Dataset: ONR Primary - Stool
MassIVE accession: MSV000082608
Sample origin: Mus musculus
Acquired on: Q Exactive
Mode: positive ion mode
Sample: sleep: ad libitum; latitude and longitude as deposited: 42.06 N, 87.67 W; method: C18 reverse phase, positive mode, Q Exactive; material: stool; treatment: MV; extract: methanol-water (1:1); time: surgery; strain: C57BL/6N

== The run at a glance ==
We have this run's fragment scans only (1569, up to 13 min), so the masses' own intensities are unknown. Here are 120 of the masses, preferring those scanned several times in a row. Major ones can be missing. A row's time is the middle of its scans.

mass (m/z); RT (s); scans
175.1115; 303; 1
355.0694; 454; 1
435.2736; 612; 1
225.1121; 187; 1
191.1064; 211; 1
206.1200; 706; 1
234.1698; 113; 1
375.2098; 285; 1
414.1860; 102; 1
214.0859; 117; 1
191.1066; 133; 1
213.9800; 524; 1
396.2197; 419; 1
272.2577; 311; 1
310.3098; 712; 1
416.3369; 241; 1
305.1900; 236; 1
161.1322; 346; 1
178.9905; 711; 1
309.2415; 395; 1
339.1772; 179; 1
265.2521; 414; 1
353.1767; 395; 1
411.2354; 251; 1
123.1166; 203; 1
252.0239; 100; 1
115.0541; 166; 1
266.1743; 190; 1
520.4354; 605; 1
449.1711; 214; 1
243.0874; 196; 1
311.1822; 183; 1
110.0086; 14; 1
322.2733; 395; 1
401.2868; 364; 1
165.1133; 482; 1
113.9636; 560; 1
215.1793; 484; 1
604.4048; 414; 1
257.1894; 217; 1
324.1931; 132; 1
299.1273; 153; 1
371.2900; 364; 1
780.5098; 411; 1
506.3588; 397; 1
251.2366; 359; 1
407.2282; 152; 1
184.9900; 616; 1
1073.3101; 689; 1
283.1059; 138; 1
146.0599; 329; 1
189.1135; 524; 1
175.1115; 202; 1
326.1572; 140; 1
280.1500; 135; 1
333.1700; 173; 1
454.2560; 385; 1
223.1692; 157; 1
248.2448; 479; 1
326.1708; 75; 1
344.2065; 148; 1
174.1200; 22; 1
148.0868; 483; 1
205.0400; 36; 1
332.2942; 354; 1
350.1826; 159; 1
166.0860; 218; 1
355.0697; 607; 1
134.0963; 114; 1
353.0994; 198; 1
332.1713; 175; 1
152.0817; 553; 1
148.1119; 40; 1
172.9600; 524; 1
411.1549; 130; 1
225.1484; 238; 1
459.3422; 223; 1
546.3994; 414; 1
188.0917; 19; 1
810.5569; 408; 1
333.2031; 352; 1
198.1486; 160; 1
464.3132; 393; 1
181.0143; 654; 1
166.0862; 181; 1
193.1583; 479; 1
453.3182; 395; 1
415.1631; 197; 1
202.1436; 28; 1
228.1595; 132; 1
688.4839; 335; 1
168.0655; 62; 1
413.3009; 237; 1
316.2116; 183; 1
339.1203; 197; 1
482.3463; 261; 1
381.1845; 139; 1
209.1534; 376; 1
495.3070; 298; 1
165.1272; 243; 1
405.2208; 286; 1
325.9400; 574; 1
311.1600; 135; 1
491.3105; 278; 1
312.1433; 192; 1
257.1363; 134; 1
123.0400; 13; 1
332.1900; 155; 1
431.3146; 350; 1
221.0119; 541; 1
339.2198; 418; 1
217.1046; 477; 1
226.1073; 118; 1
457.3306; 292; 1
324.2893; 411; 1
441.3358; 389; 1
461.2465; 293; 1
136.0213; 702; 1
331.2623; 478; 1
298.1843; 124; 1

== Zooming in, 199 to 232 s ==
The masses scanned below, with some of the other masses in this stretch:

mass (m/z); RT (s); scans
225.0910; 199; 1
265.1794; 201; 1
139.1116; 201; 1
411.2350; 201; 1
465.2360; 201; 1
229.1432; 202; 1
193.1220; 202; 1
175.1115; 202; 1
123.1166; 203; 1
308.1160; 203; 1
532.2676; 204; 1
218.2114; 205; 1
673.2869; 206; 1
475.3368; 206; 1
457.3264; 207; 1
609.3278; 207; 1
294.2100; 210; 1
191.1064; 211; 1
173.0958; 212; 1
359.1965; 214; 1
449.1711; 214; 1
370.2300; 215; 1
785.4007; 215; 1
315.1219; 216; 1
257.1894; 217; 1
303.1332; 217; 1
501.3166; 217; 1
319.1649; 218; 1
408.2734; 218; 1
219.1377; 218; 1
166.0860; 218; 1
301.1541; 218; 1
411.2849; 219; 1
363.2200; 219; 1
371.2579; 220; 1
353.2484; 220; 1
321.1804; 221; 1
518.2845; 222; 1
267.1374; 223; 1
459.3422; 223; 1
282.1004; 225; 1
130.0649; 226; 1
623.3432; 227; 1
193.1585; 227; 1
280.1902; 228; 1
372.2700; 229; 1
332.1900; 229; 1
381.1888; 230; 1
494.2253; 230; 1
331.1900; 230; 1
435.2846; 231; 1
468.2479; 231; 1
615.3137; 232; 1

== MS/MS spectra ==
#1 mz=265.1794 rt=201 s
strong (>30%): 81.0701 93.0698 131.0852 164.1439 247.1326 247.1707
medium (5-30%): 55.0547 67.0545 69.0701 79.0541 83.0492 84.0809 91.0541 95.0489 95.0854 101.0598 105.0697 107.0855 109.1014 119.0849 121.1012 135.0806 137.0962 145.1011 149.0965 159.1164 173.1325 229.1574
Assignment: Mass differences fit 2 H2O to 229.1574. Low-mass fragments fit 173.1325 C13H17+, 159.1164 C12H15+, 149.0965 C10H13O+, 145.1011 C11H13+, 137.0962 C9H13O+, 135.0806 C9H11O+, 131.0852 C10H11+, 121.1012 C9H13+, 119.0849 C9H11+, 109.1014 C8H13+, 107.0855 C8H11+, 105.0697 C8H9+, 101.0598 C5H9O2+, 95.0854 C7H11+, 95.0489 C6H7O+, 93.0698 C7H9+, 91.0541 C7H7+, 84.0809 C5H10N+, 83.0492 C5H7O+, 81.0701 C6H9+, 79.0541 C6H7+, 69.0701 C5H9+, 67.0545 C5H7+, 55.0547 C4H7+. Commonly read as 91.0541 (benzyl or tropylium), 84.0809 (lysine or pipecolate immonium), though other structures fit.

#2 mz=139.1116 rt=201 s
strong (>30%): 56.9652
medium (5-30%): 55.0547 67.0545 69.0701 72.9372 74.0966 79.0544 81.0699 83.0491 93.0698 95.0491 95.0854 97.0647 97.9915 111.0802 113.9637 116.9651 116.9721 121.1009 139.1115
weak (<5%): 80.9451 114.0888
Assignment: The ion is C9H15O+. Some main peaks are unassigned, so the spectrum may be mixed.

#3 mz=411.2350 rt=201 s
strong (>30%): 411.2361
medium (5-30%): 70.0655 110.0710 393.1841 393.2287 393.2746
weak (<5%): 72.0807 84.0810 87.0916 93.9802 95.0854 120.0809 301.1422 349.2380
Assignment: Low-mass fragments fit 120.0809 C8H10N+, 110.0710 C5H8N3+, 95.0854 C7H11+, 87.0916 C4H11N2+, 84.0810 C5H10N+, 72.0807 C4H10N+, 70.0655 C4H8N+. Commonly read as 110.0710 (histidine immonium), 84.0810 (lysine or pipecolate immonium), 70.0655 (proline immonium), though other structures fit.

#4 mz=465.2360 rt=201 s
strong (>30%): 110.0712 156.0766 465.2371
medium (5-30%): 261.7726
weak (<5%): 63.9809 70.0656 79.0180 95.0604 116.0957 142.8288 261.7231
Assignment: Best ion formula, uncertain: C25H34N2NaO5+. Another ion of the same compound would help confirm this.

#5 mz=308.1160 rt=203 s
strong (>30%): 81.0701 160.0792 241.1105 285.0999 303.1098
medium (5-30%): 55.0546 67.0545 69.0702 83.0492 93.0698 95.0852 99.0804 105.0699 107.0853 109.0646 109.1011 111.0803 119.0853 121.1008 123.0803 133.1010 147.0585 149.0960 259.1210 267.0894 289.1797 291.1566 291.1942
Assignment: Low-mass fragments fit 149.0960 C10H13O+, 133.1010 C10H13+, 123.0803 C8H11O+, 121.1008 C9H13+, 119.0853 C9H11+, 111.0803 C7H11O+, 109.1011 C8H13+, 109.0646 C7H9O+, 107.0853 C8H11+, 105.0699 C8H9+, 99.0804 C6H11O+, 95.0852 C7H11+, 93.0698 C7H9+, 83.0492 C5H7O+, 81.0701 C6H9+, 69.0702 C5H9+, 67.0545 C5H7+, 55.0546 C4H7+.

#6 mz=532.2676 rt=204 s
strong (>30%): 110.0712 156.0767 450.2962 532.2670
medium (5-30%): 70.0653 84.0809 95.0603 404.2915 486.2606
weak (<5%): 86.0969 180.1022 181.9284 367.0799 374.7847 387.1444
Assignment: Ranked ion formulas (unconfirmed): C24H42N3O8S+, score 0.57. Top candidate: [M+H]+ of C24H41N3O8S. Under C24H42N3O8S+: assigned product ions: 486.2606 C23H40N3O6S+, 450.2962 C24H40N3O5+, 404.2915 C23H38N3O3+, 180.1022 C10H14NO2+, 156.0767 C6H10N3O2+, 110.0712 C5H8N3+, 95.0603 C5H7N2+, 86.0969 C5H12N+, 84.0809 C5H10N+, 70.0653 C4H8N+.

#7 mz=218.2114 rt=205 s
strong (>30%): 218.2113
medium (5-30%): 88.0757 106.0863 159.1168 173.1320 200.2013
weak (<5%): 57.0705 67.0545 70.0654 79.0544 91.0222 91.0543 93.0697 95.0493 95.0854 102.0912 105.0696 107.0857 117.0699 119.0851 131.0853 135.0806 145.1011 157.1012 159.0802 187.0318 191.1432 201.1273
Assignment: The ion is C12H28NO2+.

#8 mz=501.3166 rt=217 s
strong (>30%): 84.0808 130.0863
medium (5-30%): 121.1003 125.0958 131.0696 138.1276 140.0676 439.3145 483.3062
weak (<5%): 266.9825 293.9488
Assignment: Mass differences fit H2O to 483.3062. Ranked ion formulas (unconfirmed): C25H45N2O8+, score 0.82. Top candidate: [M+H]+ of C25H44N2O8. Under C25H45N2O8+: peaks explained: 483.3062 C25H43N2O7+, 439.3145 C24H43N2O5+, 138.1276 C9H16N+, 131.0696 C6H11O3+, 130.0863 C6H12NO2+, 125.0958 C8H13O+, 121.1003 C9H13+, 84.0808 C5H10N+.

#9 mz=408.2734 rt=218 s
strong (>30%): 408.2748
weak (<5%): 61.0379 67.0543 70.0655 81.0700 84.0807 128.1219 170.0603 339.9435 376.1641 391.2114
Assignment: Best ion formula, uncertain: C23H38NO5+.
Ranked candidates for C23H37NO5 [M+H]+: CCCCCC(O)CC(CCc1ccc(O)c(OC2CCNCC2)c1)OC(C)=O, p=0.22; not listed, p=0.78
Peak assignments: m/z 408.2748 precursor; m/z 170.0603 C11H8NO+; m/z 84.0807 C5H10N+; m/z 81.0700 C6H9+; m/z 70.0655 C4H8N+; m/z 67.0543 C5H7+

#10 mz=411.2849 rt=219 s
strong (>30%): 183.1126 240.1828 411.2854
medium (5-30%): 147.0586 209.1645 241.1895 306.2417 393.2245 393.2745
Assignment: Best ion formula, uncertain: C22H39N2O5+. This scan alone may not settle the call.
Peak assignments: m/z 411.2854 precursor; m/z 393.2745 C22H37N2O4+; m/z 306.2417 C19H32NO2+; m/z 209.1645 C12H21N2O+; m/z 183.1126 C9H15N2O2+

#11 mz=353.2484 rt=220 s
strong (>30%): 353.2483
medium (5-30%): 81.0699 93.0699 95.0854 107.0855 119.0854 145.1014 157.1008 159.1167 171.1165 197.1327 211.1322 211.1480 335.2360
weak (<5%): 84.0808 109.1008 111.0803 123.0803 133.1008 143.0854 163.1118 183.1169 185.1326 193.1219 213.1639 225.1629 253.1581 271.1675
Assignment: Low-mass fragments fit 171.1165 C13H15+, 163.1118 C11H15O+, 159.1167 C12H15+, 157.1008 C12H13+, 145.1014 C11H13+, 143.0854 C11H11+, 133.1008 C10H13+, 123.0803 C8H11O+, 119.0854 C9H11+, 111.0803 C7H11O+, 109.1008 C8H13+, 107.0855 C8H11+, 95.0854 C7H11+, 93.0699 C7H9+, 84.0808 C5H10N+, 81.0699 C6H9+. Commonly read as 84.0808 (lysine or pipecolate immonium), though other structures fit.

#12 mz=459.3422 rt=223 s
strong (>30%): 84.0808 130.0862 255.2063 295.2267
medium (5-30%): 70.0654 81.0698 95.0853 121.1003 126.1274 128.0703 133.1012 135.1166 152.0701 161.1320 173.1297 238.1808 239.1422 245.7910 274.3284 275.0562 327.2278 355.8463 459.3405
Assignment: C24H47N2O6+; most likely C24H46N2O6 as [M+H]+. No structure assigned.
Peak assignments: m/z 459.3405 precursor; m/z 327.2278 C17H31N2O4+; m/z 295.2267 C18H31O3+; m/z 255.2063 C14H27N2O2+; m/z 239.1422 C17H19O+; m/z 238.1808 C14H24NO2+; m/z 161.1320 C12H17+; m/z 152.0701 C8H10NO2+; m/z 135.1166 C10H15+; m/z 133.1012 C10H13+; m/z 130.0862 C6H12NO2+; m/z 128.0703 C6H10NO2+; m/z 126.1274 C8H16N+; m/z 121.1003 C9H13+; m/z 95.0853 C7H11+; m/z 84.0808 C5H10N+; m/z 81.0698 C6H9+; m/z 70.0654 C4H8N+

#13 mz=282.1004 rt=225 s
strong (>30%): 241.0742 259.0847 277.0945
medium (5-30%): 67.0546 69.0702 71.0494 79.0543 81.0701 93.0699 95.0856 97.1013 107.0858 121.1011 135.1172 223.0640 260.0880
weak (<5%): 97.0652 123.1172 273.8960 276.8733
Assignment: Reads as metal adduct ion. This scan alone may not settle the call.

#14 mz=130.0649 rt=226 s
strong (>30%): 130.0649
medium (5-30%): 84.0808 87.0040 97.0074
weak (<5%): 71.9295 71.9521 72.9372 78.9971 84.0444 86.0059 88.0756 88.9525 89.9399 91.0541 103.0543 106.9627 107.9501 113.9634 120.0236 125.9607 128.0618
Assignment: Best ion formula, uncertain: C9H8N+.

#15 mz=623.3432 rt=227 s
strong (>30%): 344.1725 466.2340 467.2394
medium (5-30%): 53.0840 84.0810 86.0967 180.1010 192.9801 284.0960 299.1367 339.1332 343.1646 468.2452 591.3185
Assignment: Mass differences fit CH4O to 591.3185. Low-mass fragments fit 86.0967 C5H12N+, 84.0810 C5H10N+.

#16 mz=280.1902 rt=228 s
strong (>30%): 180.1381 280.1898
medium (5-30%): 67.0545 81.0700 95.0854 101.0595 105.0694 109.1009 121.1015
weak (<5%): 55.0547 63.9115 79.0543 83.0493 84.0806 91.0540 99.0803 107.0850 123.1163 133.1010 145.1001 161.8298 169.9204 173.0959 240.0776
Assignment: Best ion formula, uncertain: C16H26NO3+.
Peak assignments: m/z 280.1898 precursor; m/z 180.1381 C11H18NO+; m/z 145.1001 C11H13+; m/z 133.1010 C10H13+; m/z 123.1163 C9H15+; m/z 121.1015 C9H13+; m/z 109.1009 C8H13+; m/z 107.0850 C8H11+; m/z 105.0694 C8H9+; m/z 101.0595 C5H9O2+; m/z 99.0803 C6H11O+; m/z 95.0854 C7H11+; m/z 91.0540 C7H7+; m/z 84.0806 C5H10N+; m/z 83.0493 C5H7O+; m/z 81.0700 C6H9+; m/z 79.0543 C6H7+; m/z 67.0545 C5H7+; m/z 55.0547 C4H7+

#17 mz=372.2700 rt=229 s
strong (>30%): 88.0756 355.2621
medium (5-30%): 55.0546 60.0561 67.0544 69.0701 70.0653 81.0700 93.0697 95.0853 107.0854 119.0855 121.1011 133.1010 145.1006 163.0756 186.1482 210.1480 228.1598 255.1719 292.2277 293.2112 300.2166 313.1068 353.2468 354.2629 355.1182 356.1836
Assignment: Low-mass fragments fit 145.1006 C11H13+, 133.1010 C10H13+, 121.1011 C9H13+, 119.0855 C9H11+, 107.0854 C8H11+, 95.0853 C7H11+, 93.0697 C7H9+, 88.0756 C4H10NO+, 81.0700 C6H9+, 70.0653 C4H8N+, 69.0701 C5H9+, 67.0544 C5H7+, 55.0546 C4H7+. Commonly read as 70.0653 (proline immonium), though other structures fit.

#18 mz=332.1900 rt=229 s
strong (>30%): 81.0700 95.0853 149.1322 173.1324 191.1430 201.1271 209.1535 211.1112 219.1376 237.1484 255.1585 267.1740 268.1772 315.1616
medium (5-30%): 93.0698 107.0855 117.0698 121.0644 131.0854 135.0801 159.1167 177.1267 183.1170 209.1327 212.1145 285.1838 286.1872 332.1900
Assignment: Best ion formula, uncertain: C16H30NO4S+. This scan alone may not settle the call.
Peak assignments: m/z 332.1900 precursor; m/z 315.1616 C16H27O4S+; m/z 255.1585 C14H23O4+; m/z 237.1484 C14H21O3+; m/z 219.1376 C14H19O2+; m/z 209.1535 C13H21O2+; m/z 201.1271 C14H17O+; m/z 191.1430 C13H19O+; m/z 183.1170 C14H15+; m/z 177.1267 C12H17O+; m/z 173.1324 C13H17+; m/z 159.1167 C12H15+; m/z 149.1322 C11H17+; m/z 135.0801 C9H11O+; m/z 131.0854 C10H11+; m/z 121.0644 C8H9O+; m/z 117.0698 C9H9+; m/z 107.0855 C8H11+; m/z 95.0853 C7H11+; m/z 93.0698 C7H9+; m/z 81.0700 C6H9+

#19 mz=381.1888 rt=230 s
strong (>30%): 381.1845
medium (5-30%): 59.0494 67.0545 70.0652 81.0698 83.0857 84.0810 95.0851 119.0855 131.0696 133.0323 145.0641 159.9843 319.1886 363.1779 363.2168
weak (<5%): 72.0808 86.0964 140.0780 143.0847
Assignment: Mass differences fit H2O to 363.1779. Low-mass fragments fit 143.0847 C11H11+, 119.0855 C9H11+, 95.0851 C7H11+, 86.0964 C5H12N+, 84.0810 C5H10N+, 83.0857 C6H11+, 81.0698 C6H9+, 72.0808 C4H10N+, 70.0652 C4H8N+, 67.0545 C5H7+, 59.0494 C3H7O+. Commonly read as 86.0964 (leucine or isoleucine immonium), 84.0810 (lysine or pipecolate immonium), 70.0652 (proline immonium), though other structures fit.

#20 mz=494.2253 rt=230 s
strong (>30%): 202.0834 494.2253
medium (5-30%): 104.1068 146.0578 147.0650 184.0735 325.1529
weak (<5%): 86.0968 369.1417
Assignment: Low-mass fragments fit 104.1068 C5H14NO+. Ranked ion formulas (unconfirmed): C25H33N3NaO6+, score 0.17.

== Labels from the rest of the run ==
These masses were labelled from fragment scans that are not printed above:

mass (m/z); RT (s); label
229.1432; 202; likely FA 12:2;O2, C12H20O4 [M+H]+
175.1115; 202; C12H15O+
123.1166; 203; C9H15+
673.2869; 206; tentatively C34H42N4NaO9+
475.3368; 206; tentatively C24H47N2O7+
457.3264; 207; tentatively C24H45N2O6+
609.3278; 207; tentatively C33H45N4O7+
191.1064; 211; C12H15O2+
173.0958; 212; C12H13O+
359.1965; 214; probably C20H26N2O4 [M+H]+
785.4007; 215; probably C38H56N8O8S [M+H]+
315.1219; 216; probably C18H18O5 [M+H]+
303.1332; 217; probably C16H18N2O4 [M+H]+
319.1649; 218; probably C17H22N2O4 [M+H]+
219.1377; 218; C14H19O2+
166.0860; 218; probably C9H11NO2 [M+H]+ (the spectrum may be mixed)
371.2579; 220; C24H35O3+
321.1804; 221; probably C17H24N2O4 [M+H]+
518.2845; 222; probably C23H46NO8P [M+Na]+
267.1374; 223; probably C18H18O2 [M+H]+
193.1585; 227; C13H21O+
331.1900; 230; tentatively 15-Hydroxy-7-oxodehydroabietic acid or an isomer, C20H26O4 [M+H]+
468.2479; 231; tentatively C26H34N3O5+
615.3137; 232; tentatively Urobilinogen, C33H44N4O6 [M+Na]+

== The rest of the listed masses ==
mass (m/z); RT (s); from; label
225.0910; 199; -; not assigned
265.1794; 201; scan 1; not assigned
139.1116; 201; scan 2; probably C9H15O+ (the spectrum may be mixed)
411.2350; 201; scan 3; not assigned
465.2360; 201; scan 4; tentatively C25H34N2NaO5+
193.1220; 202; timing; probably [M+H-2H2O]+ of the molecule that gives 229.1432 (likely FA 12:2;O2)
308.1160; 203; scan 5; not assigned
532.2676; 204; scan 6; not assigned
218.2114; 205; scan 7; probably C12H28NO2+
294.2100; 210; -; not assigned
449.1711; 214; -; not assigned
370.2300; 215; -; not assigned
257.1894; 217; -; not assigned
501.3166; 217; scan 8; not assigned
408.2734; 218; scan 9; tentatively C23H38NO5+
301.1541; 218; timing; probably [M+H-H2O]+ of the molecule that gives 319.1649 (C17H22N2O4)
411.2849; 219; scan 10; tentatively C22H39N2O5+
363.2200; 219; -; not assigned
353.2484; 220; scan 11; not assigned
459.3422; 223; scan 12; probably C24H46N2O6 [M+H]+
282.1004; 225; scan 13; probably a metal adduct ion
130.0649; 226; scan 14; tentatively C9H8N+
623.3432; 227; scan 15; not assigned
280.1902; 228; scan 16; tentatively C16H26NO3+
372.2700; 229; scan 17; not assigned
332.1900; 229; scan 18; tentatively C16H30NO4S+
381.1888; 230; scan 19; not assigned
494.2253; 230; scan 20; not assigned
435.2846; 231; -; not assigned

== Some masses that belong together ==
- At 202 s, 2 masses probably come from one molecule, likely FA 12:2;O2 (C12H20O4): 229.1432 [M+H]+ and 193.1220 [M+H-2H2O]+.
- At 218 s, 2 masses probably come from one molecule, C17H22N2O4: 319.1649 [M+H]+ and 301.1541 [M+H-H2O]+.